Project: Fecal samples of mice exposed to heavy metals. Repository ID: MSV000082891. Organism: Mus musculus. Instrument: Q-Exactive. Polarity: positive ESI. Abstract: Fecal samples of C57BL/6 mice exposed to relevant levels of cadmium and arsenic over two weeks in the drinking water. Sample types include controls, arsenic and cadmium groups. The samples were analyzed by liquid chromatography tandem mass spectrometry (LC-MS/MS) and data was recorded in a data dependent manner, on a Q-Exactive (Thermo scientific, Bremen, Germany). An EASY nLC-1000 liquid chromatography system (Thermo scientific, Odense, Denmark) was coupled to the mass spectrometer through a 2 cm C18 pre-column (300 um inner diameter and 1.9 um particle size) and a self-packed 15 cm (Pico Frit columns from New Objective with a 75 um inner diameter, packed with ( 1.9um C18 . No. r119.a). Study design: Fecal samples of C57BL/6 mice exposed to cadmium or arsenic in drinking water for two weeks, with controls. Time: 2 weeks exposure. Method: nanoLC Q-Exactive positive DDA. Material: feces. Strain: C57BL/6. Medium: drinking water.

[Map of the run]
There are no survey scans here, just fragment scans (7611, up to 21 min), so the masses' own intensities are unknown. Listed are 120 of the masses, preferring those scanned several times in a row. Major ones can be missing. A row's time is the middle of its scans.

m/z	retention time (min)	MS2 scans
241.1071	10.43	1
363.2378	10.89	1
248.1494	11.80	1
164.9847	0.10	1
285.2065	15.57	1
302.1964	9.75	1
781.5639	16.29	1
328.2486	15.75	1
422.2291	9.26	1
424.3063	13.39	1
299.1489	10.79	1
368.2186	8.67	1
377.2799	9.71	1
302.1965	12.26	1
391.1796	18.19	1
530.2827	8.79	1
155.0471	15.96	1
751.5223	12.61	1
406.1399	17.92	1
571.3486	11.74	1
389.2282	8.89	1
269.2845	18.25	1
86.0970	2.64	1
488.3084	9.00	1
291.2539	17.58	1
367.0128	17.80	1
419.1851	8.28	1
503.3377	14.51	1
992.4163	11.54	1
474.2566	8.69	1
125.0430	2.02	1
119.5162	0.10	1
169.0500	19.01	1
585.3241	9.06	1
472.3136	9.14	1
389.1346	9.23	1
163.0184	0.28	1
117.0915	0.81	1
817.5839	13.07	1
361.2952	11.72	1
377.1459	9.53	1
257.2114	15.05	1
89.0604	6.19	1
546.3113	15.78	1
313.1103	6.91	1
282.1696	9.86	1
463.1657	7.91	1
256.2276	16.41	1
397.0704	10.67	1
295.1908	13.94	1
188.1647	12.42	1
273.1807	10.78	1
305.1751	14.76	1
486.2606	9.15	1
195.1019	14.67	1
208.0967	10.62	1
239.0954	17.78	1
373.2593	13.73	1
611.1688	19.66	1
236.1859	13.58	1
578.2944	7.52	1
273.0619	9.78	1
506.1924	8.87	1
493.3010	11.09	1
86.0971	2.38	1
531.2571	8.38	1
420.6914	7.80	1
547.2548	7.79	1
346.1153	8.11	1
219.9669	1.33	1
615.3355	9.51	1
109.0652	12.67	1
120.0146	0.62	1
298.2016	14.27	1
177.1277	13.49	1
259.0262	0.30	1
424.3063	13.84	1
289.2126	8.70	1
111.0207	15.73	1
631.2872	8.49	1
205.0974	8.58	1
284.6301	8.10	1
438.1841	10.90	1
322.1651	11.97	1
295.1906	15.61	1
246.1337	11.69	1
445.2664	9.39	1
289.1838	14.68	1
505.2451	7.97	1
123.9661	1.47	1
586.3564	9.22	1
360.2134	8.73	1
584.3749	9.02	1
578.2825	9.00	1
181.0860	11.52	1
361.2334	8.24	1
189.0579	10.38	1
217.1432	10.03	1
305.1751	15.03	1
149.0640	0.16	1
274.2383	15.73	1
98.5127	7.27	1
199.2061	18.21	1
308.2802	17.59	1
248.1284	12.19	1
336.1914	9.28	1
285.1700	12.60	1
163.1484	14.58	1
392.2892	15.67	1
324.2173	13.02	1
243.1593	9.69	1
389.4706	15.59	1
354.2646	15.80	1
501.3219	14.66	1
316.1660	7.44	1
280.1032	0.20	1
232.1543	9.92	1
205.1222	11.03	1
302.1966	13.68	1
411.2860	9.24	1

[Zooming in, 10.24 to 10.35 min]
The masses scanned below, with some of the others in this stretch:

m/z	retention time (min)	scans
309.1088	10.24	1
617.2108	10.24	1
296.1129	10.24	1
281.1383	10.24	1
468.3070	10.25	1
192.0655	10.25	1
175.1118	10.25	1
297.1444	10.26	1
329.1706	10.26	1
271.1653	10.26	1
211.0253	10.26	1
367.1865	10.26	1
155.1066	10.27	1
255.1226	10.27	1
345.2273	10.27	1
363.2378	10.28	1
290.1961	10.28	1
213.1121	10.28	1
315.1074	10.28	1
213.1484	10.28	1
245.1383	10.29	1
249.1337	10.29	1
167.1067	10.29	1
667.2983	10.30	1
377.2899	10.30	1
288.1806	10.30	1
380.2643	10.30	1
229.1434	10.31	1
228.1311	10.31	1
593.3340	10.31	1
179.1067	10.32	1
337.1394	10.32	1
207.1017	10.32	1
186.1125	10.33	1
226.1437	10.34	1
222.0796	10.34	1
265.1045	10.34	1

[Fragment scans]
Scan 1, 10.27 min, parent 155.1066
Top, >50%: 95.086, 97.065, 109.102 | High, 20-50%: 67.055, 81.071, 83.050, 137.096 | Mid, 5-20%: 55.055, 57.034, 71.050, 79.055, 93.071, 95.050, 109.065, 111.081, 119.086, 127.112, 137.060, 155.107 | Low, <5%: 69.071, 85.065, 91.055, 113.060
Composition C9H15O2+; not identified further. (p = 1.00).
Peaks: 55.055 C4H7+ | 57.034 C3H5O+ (loss of C6H10O) | 67.055 C5H7+ (loss of C4H8O2) | 71.050 C4H7O+ (loss of C5H8O) | 79.055 C6H7+ (loss of C3H8O2) | 81.071 C6H9+ (loss of C3H6O2) | 83.050 C5H7O+ (loss of C4H8O) | 85.065 C5H9O+ (loss of C4H6O) | 91.055 C7H7+ | 93.071 C7H9+ (loss of C2H6O2) | 95.050 C6H7O+ (loss of C3H8O) | 95.086 C7H11+ (loss of C2H4O2) | 97.065 C6H9O+ (loss of C3H6O) | 109.065 C7H9O+ (loss of C2H6O) | 109.102 C8H13+ (loss of CH2O2) | 111.081 C7H11O+ (loss of C2H4O) | 119.086 C9H11+ (loss of 2 H2O) | 127.112 C8H15O+ (loss of CO) | 137.096 C9H13O+ (loss of H2O) | 155.107 C9H15O2+ (precursor)

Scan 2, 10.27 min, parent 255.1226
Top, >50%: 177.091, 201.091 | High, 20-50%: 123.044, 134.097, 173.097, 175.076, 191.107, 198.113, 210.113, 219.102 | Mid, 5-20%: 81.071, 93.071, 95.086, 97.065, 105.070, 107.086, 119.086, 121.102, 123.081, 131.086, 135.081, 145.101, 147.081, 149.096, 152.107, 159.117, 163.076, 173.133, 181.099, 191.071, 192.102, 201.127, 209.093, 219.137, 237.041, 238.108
C13H19O5+; most likely C13H18O5 as [M+H]+. No structure assigned. A better scan would help confirm this. (p = 0.77).
Peaks: 81.071 C6H9+ | 93.071 C7H9+ | 95.086 C7H11+ | 97.065 C6H9O+ | 105.070 C8H9+ | 107.086 C8H11+ | 119.086 C9H11+ | 121.102 C9H13+ | 123.044 C7H7O2+ | 123.081 C8H11O+ | 131.086 C10H11+ | 135.081 C9H11O+ | 145.101 C11H13+ | 147.081 C10H11O+ | 149.096 C10H13O+ | 159.117 C12H15+ (loss of CH4O5) | 163.076 C10H11O2+ (loss of C3H8O3) | 173.097 C12H13O+ | 175.076 C11H11O2+ | 177.091 C11H13O2+ (loss of C2H6O3) | 191.071 C11H11O3+ | 191.107 C12H15O2+ (loss of CH2O2 + H2O) | 201.091 C13H13O2+ (loss of 3 H2O) | 219.102 C13H15O3+ (loss of 2 H2O)

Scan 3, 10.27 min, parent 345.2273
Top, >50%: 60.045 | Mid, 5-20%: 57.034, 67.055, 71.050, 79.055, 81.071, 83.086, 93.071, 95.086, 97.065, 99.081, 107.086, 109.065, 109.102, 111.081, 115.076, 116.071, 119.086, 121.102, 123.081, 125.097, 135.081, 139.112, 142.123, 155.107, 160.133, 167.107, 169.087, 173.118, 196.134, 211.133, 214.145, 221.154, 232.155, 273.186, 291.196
Best ion formula, uncertain: C18H33O6+. Another ion of the same compound would help confirm this. Much of the strong signal is not assigned to this ion.

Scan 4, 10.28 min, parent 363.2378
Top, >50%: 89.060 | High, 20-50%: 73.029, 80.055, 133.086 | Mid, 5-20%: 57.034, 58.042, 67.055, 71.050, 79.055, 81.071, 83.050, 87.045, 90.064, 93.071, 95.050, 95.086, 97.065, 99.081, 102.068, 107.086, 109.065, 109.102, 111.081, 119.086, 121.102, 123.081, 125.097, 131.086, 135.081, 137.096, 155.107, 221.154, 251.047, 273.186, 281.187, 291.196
Best ion formula, uncertain: C18H35O7+. (p = 0.56).
Peaks: 57.034 C3H5O+ | 67.055 C5H7+ | 71.050 C4H7O+ | 73.029 C3H5O2+ | 79.055 C6H7+ | 81.071 C6H9+ | 83.050 C5H7O+ | 87.045 C4H7O2+ | 89.060 C4H9O2+ | 93.071 C7H9+ | 95.050 C6H7O+ | 95.086 C7H11+ | 97.065 C6H9O+ | 99.081 C6H11O+ | 107.086 C8H11+ | 109.065 C7H9O+ | 109.102 C8H13+ | 111.081 C7H11O+ | 119.086 C9H11+ | 121.102 C9H13+ | 123.081 C8H11O+ | 125.097 C8H13O+ | 131.086 C10H11+ | 133.086 C6H13O3+ | 135.081 C9H11O+ | 137.096 C9H13O+ | 155.107 C9H15O2+ | 273.186 C18H25O2+ | 291.196 C18H27O3+

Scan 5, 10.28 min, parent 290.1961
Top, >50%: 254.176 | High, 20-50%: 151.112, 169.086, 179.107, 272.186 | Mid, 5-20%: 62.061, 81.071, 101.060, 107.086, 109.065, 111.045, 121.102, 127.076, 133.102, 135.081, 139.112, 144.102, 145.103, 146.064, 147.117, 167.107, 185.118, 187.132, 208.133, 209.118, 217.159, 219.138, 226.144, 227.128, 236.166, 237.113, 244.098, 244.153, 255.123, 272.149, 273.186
Level 4: C14H27NO5 | [M+H]+.
Peaks: 62.061 C2H8NO+ | 81.071 C6H9+ | 101.060 C5H9O2+ | 107.086 C8H11+ | 109.065 C7H9O+ | 111.045 C6H7O2+ | 121.102 C9H13+ | 127.076 C7H11O2+ | 133.102 C10H13+ | 135.081 C9H11O+ | 139.112 C9H15O+ | 144.102 C7H14NO2+ | 147.117 C11H15+ | 151.112 C10H15O+ | 179.107 C11H15O2+ | 185.118 C10H17O3+ | 208.133 C12H18NO2+ | 209.118 C12H17O3+ | 219.138 C14H19O2+ | 226.144 C12H20NO3+ | 227.128 C12H19O4+ | 236.166 C14H22NO2+ (loss of 3 H2O) | 254.176 C14H24NO3+ (loss of 2 H2O) | 272.186 C14H26NO4+ (loss of H2O)

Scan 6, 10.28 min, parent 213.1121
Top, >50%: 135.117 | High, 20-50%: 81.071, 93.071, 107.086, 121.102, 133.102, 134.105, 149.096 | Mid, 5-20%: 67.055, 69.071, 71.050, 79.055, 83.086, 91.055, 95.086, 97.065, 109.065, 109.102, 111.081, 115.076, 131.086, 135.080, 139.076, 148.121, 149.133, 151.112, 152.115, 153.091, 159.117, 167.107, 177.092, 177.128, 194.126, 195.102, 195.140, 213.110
Composition C11H17O4+; not identified further. (p = 0.99).
Peaks: 67.055 C5H7+ | 69.071 C5H9+ | 71.050 C4H7O+ | 79.055 C6H7+ | 81.071 C6H9+ | 83.086 C6H11+ | 91.055 C7H7+ | 93.071 C7H9+ | 95.086 C7H11+ | 97.065 C6H9O+ | 107.086 C8H11+ | 109.065 C7H9O+ | 109.102 C8H13+ | 111.081 C7H11O+ | 115.076 C6H11O2+ (loss of C5H6O2) | 121.102 C9H13+ (loss of C2H4O4) | 131.086 C10H11+ | 133.102 C10H13+ (loss of CH4O4) | 135.080 C9H11O+ (loss of C2H6O3) | 135.117 C10H15+ (loss of CH2O4) | 139.076 C8H11O2+ (loss of C3H6O2) | 149.096 C10H13O+ (loss of CH2O2 + H2O) | 151.112 C10H15O+ (loss of CH2O3) | 153.091 C9H13O2+ (loss of C2H4O2) | 167.107 C10H15O2+ (loss of CH2O2) | 177.092 C11H13O2+ (loss of 2 H2O) | 195.102 C11H15O3+ (loss of H2O)

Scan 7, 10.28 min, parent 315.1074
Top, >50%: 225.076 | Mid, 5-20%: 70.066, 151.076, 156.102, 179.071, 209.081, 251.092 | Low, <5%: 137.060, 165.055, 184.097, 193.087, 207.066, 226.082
Losses from the precursor: CH2O2 + H2O to 251.092. Low-mass fragments fit 70.066 C4H8N+.

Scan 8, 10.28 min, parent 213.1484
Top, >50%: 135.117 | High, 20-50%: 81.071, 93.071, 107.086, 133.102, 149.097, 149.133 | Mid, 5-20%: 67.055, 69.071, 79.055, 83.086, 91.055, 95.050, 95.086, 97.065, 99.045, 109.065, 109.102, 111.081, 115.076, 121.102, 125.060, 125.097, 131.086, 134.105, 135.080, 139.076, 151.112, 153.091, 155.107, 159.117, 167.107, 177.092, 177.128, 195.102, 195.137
Composition C12H21O3+; not identified further. (p = 1.00).
Peaks: 67.055 C5H7+ | 69.071 C5H9+ | 79.055 C6H7+ | 81.071 C6H9+ | 83.086 C6H11+ | 91.055 C7H7+ | 93.071 C7H9+ | 95.050 C6H7O+ | 95.086 C7H11+ | 97.065 C6H9O+ | 99.045 C5H7O2+ | 107.086 C8H11+ | 109.065 C7H9O+ | 109.102 C8H13+ | 111.081 C7H11O+ | 115.076 C6H11O2+ (loss of C6H10O) | 121.102 C9H13+ (loss of C3H8O3) | 125.060 C7H9O2+ (loss of C5H12O) | 125.097 C8H13O+ (loss of C4H8O2) | 131.086 C10H11+ | 133.102 C10H13+ | 135.080 C9H11O+ | 135.117 C10H15+ (loss of C2H6O3) | 139.076 C8H11O2+ (loss of C4H10O) | 149.097 C10H13O+ | 149.133 C11H17+ (loss of CH2O2 + H2O) | 151.112 C10H15O+ (loss of C2H6O2) | 153.091 C9H13O2+ (loss of C3H8O) | 155.107 C9H15O2+ (loss of C3H6O) | 159.117 C12H15+ (loss of 3 H2O) | 167.107 C10H15O2+ (loss of C2H6O) | 177.128 C12H17O+ (loss of 2 H2O)

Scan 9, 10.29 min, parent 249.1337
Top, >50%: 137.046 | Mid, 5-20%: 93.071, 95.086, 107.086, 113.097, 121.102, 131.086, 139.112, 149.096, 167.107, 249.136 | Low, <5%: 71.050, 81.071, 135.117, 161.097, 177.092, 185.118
Composition C11H21O6+; not identified further. Another ion of the same compound would help confirm this. Much of the strong signal is not assigned to this ion.

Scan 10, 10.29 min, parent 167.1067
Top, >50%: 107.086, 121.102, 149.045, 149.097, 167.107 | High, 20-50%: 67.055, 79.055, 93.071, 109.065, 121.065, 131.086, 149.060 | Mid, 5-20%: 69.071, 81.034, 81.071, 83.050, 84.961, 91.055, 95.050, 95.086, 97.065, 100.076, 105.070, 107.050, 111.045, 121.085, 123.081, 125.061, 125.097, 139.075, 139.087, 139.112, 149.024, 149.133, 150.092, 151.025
Composition C10H15O2+; not identified further. May be an in-source fragment. (p = 1.00).
Peaks: 67.055 C5H7+ | 69.071 C5H9+ (loss of C5H6O2) | 79.055 C6H7+ (loss of C4H8O2) | 81.034 C5H5O+ (loss of C5H10O) | 81.071 C6H9+ (loss of C4H6O2) | 83.050 C5H7O+ (loss of C5H8O) | 91.055 C7H7+ (loss of C3H8O2) | 93.071 C7H9+ (loss of C3H6O2) | 95.050 C6H7O+ (loss of C4H8O) | 95.086 C7H11+ (loss of C3H4O2) | 97.065 C6H9O+ (loss of C4H6O) | 105.070 C8H9+ (loss of C2H6O2) | 107.050 C7H7O+ (loss of C3H8O) | 107.086 C8H11+ (loss of C2H4O2) | 109.065 C7H9O+ (loss of C3H6O) | 111.045 C6H7O2+ (loss of C4H8) | 121.065 C8H9O+ (loss of C2H6O) | 121.102 C9H13+ (loss of CH2O2) | 123.081 C8H11O+ (loss of C2H4O) | 125.061 C7H9O2+ (loss of C3H6) | 125.097 C8H13O+ (loss of C2H2O) | 131.086 C10H11+ (loss of 2 H2O) | 139.075 C8H11O2+ (loss of C2H4) | 139.112 C9H15O+ (loss of CO) | 149.097 C10H13O+ (loss of H2O) | 167.107 C10H15O2+ (precursor)

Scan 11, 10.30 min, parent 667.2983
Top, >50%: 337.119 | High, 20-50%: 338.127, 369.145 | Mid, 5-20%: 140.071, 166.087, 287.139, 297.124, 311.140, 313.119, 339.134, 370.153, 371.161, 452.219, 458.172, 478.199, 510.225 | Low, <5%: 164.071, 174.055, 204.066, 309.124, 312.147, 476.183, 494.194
C34H43N4O10+; most likely C34H42N4O10 as [M+H]+. No structure assigned. (p = 0.70).
Peaks: 140.071 C7H10NO2+ | 164.071 C9H10NO2+ | 166.087 C9H12NO2+ | 287.139 C16H19N2O3+ | 297.124 C17H17N2O3+ | 311.140 C18H19N2O3+ | 313.119 C17H17N2O4+ | 337.119 C19H17N2O4+ | 338.127 C16H20NO7+ | 339.134 C19H19N2O4+ | 369.145 C20H21N2O5+ | 370.153 C17H24NO8+ | 371.161 C20H23N2O5+ | 452.219 C25H30N3O5+ | 458.172 C26H24N3O5+ | 476.183 C26H26N3O6+ | 478.199 C26H28N3O6+ | 510.225 C27H32N3O7+

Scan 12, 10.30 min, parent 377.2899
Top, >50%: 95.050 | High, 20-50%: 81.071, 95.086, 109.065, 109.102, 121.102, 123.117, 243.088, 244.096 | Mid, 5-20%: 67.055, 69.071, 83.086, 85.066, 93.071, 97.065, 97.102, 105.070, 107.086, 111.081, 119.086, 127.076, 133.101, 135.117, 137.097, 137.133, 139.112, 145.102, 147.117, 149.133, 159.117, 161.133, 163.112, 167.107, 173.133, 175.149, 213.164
Ranked ion formulas (unconfirmed): C20H41O6+ 0.72. If right, neutral C20H40O6, [M+H]+. Under C20H41O6+: peaks explained: 175.149 C13H19+, 173.133 C13H17+, 167.107 C10H15O2+, 163.112 C11H15O+, 161.133 C12H17+, 159.117 C12H15+, 149.133 C11H17+, 147.117 C11H15+, 145.102 C11H13+, 139.112 C9H15O+, 137.133 C10H17+, 137.097 C9H13O+, 135.117 C10H15+, 133.101 C10H13+, 127.076 C7H11O2+, 123.117 C9H15+, 121.102 C9H13+, 119.086 C9H11+, 111.081 C7H11O+, 109.102 C8H13+, 109.065 C7H9O+, 107.086 C8H11+, 105.070 C8H9+, 97.102 C7H13+, 97.065 C6H9O+, 95.086 C7H11+, 95.050 C6H7O+, 93.071 C7H9+, 85.066 C5H9O+, 83.086 C6H11+, 81.071 C6H9+, 69.071 C5H9+, 67.055 C5H7+.

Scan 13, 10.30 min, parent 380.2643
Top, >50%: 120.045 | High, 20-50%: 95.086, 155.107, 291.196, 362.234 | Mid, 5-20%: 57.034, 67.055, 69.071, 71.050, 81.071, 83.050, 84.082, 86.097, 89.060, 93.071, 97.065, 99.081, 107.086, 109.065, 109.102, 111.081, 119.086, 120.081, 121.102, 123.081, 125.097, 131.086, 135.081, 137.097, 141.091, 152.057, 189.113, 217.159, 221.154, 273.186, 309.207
Best ion formula, uncertain: C18H38NO7+. (p = 0.78).
Peaks: 57.034 C3H5O+ | 67.055 C5H7+ | 69.071 C5H9+ | 71.050 C4H7O+ | 81.071 C6H9+ | 83.050 C5H7O+ | 89.060 C4H9O2+ | 93.071 C7H9+ | 95.086 C7H11+ | 97.065 C6H9O+ | 99.081 C6H11O+ | 107.086 C8H11+ | 109.065 C7H9O+ | 109.102 C8H13+ | 111.081 C7H11O+ | 119.086 C9H11+ | 121.102 C9H13+ | 123.081 C8H11O+ | 125.097 C8H13O+ | 131.086 C10H11+ | 135.081 C9H11O+ | 137.097 C9H13O+ | 141.091 C8H13O2+ | 152.057 C4H10NO5+ | 155.107 C9H15O2+ | 189.113 C9H17O4+ | 217.159 C15H21O+ | 291.196 C18H27O3+ | 309.207 C18H29O4+

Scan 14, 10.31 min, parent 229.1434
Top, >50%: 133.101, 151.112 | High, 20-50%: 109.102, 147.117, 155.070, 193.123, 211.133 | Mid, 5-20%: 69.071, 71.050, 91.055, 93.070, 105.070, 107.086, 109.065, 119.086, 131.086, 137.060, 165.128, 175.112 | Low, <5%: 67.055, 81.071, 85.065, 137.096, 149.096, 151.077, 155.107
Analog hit: 12-hydroxyjasmonic acid | O=C(O)CC1CCC(=O)C1CC=CCCO | [M+H]+ | delta +2.0157 | +H2. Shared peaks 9, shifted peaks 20. Formula C12H20O4, [M+H]+. The link is tentative.
Peaks: 81.071 C6H9+ | 85.065 C5H9O+ | 91.055 C7H7+ | 93.070 C7H9+ | 105.070 C8H9+ | 107.086 C8H11+ | 109.065 C7H9O+ | 109.102 C8H13+ | 119.086 C9H11+ | 131.086 C10H11+ | 133.101 C10H13+ | 137.096 C9H13O+ (loss of C3H8O3) | 147.117 C11H15+ | 149.096 C10H13O+ | 151.077 C9H11O2+ | 151.112 C10H15O+ (loss of C2H6O3) | 155.070 C8H11O3+ (loss of C4H10O) | 165.128 C11H17O+ (loss of CH2O2 + H2O) | 175.112 C12H15O+ (loss of 3 H2O) | 193.123 C12H17O2+ (loss of 2 H2O) | 211.133 C12H19O3+ (loss of H2O)

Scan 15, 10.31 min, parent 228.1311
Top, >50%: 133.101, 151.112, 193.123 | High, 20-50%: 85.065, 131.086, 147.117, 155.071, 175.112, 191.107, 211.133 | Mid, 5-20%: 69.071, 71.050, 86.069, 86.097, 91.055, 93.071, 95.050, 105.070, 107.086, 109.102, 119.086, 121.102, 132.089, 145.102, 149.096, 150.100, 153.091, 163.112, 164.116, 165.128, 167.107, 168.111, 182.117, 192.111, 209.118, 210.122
C12H19O4+; most likely C12H18O4 as [M+H]+. No structure assigned. What was isolated is the M+1 isotope of that ion. (p = 0.74)

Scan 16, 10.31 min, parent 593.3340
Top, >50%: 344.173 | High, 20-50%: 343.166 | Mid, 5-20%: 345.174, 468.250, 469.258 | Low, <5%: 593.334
C33H45N4O6+; most likely C33H44N4O6 as [M+H]+. No structure assigned.

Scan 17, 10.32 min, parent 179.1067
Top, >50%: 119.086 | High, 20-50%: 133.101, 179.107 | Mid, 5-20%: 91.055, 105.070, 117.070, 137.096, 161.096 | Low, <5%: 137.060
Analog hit: 3-hydroxy-4,6-nonadienoic acid | CCC=CC=CC(O)CC(=O)O | [M+H-H2O]+ | delta +26.0157 | +C2H2. 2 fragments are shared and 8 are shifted. That gives C11H15O2+. Likely change: C2H2 more (two carbons and a double bond). The scaffold is a hypothesis.
Peaks: 91.055 C7H7+ (loss of C4H8O2) | 105.070 C8H9+ (loss of C3H6O2) | 117.070 C9H9+ (loss of C2H6O2) | 119.086 C9H11+ (loss of C2H4O2) | 133.101 C10H13+ (loss of CH2O2) | 137.060 C8H9O2+ (loss of C3H6) | 137.096 C9H13O+ (loss of C2H2O) | 161.096 C11H13O+ (loss of H2O) | 179.107 C11H15O2+ (precursor)

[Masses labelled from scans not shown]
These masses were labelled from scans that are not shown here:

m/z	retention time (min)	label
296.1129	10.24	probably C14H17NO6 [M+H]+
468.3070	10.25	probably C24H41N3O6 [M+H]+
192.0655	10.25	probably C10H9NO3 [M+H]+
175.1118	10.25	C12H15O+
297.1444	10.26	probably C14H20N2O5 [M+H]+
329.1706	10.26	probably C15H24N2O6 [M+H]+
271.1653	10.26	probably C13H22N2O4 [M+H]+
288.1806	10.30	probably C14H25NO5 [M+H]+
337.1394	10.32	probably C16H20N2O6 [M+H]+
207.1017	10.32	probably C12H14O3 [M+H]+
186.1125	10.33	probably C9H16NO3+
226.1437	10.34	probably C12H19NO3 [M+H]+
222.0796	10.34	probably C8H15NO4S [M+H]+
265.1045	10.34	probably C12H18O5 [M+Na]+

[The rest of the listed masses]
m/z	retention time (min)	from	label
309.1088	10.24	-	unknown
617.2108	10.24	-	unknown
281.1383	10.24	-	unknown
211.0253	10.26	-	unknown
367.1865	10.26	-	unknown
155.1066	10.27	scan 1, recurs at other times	C9H15O2+ (perhaps background, or a peak's tail)
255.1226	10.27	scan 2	probably C13H18O5 [M+H]+
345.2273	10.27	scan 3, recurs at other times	tentatively C18H33O6+ (the spectrum may be mixed) (perhaps background, or a peak's tail)
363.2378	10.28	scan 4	tentatively C18H35O7+
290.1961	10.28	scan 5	probably C14H27NO5 [M+H]+
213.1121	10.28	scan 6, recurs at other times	C11H17O4+ (perhaps background, or a peak's tail)
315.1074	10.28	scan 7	unknown
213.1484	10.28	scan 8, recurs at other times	C12H21O3+ (perhaps background, or a peak's tail)
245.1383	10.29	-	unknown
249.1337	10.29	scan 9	probably C11H21O6+ (the spectrum may be mixed)
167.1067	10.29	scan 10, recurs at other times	C10H15O2+ (perhaps background, or a peak's tail)
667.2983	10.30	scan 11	probably C34H42N4O10 [M+H]+
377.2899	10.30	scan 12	unknown
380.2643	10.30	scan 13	tentatively C18H38NO7+
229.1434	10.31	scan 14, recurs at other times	probably C12H20O4 [M+H]+ (perhaps background, or a peak's tail)
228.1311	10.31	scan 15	perhaps an isotope peak of C12H19O4+
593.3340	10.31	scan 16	probably C33H44N4O6 [M+H]+
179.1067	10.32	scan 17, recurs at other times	C11H15O2+ (perhaps background, or a peak's tail)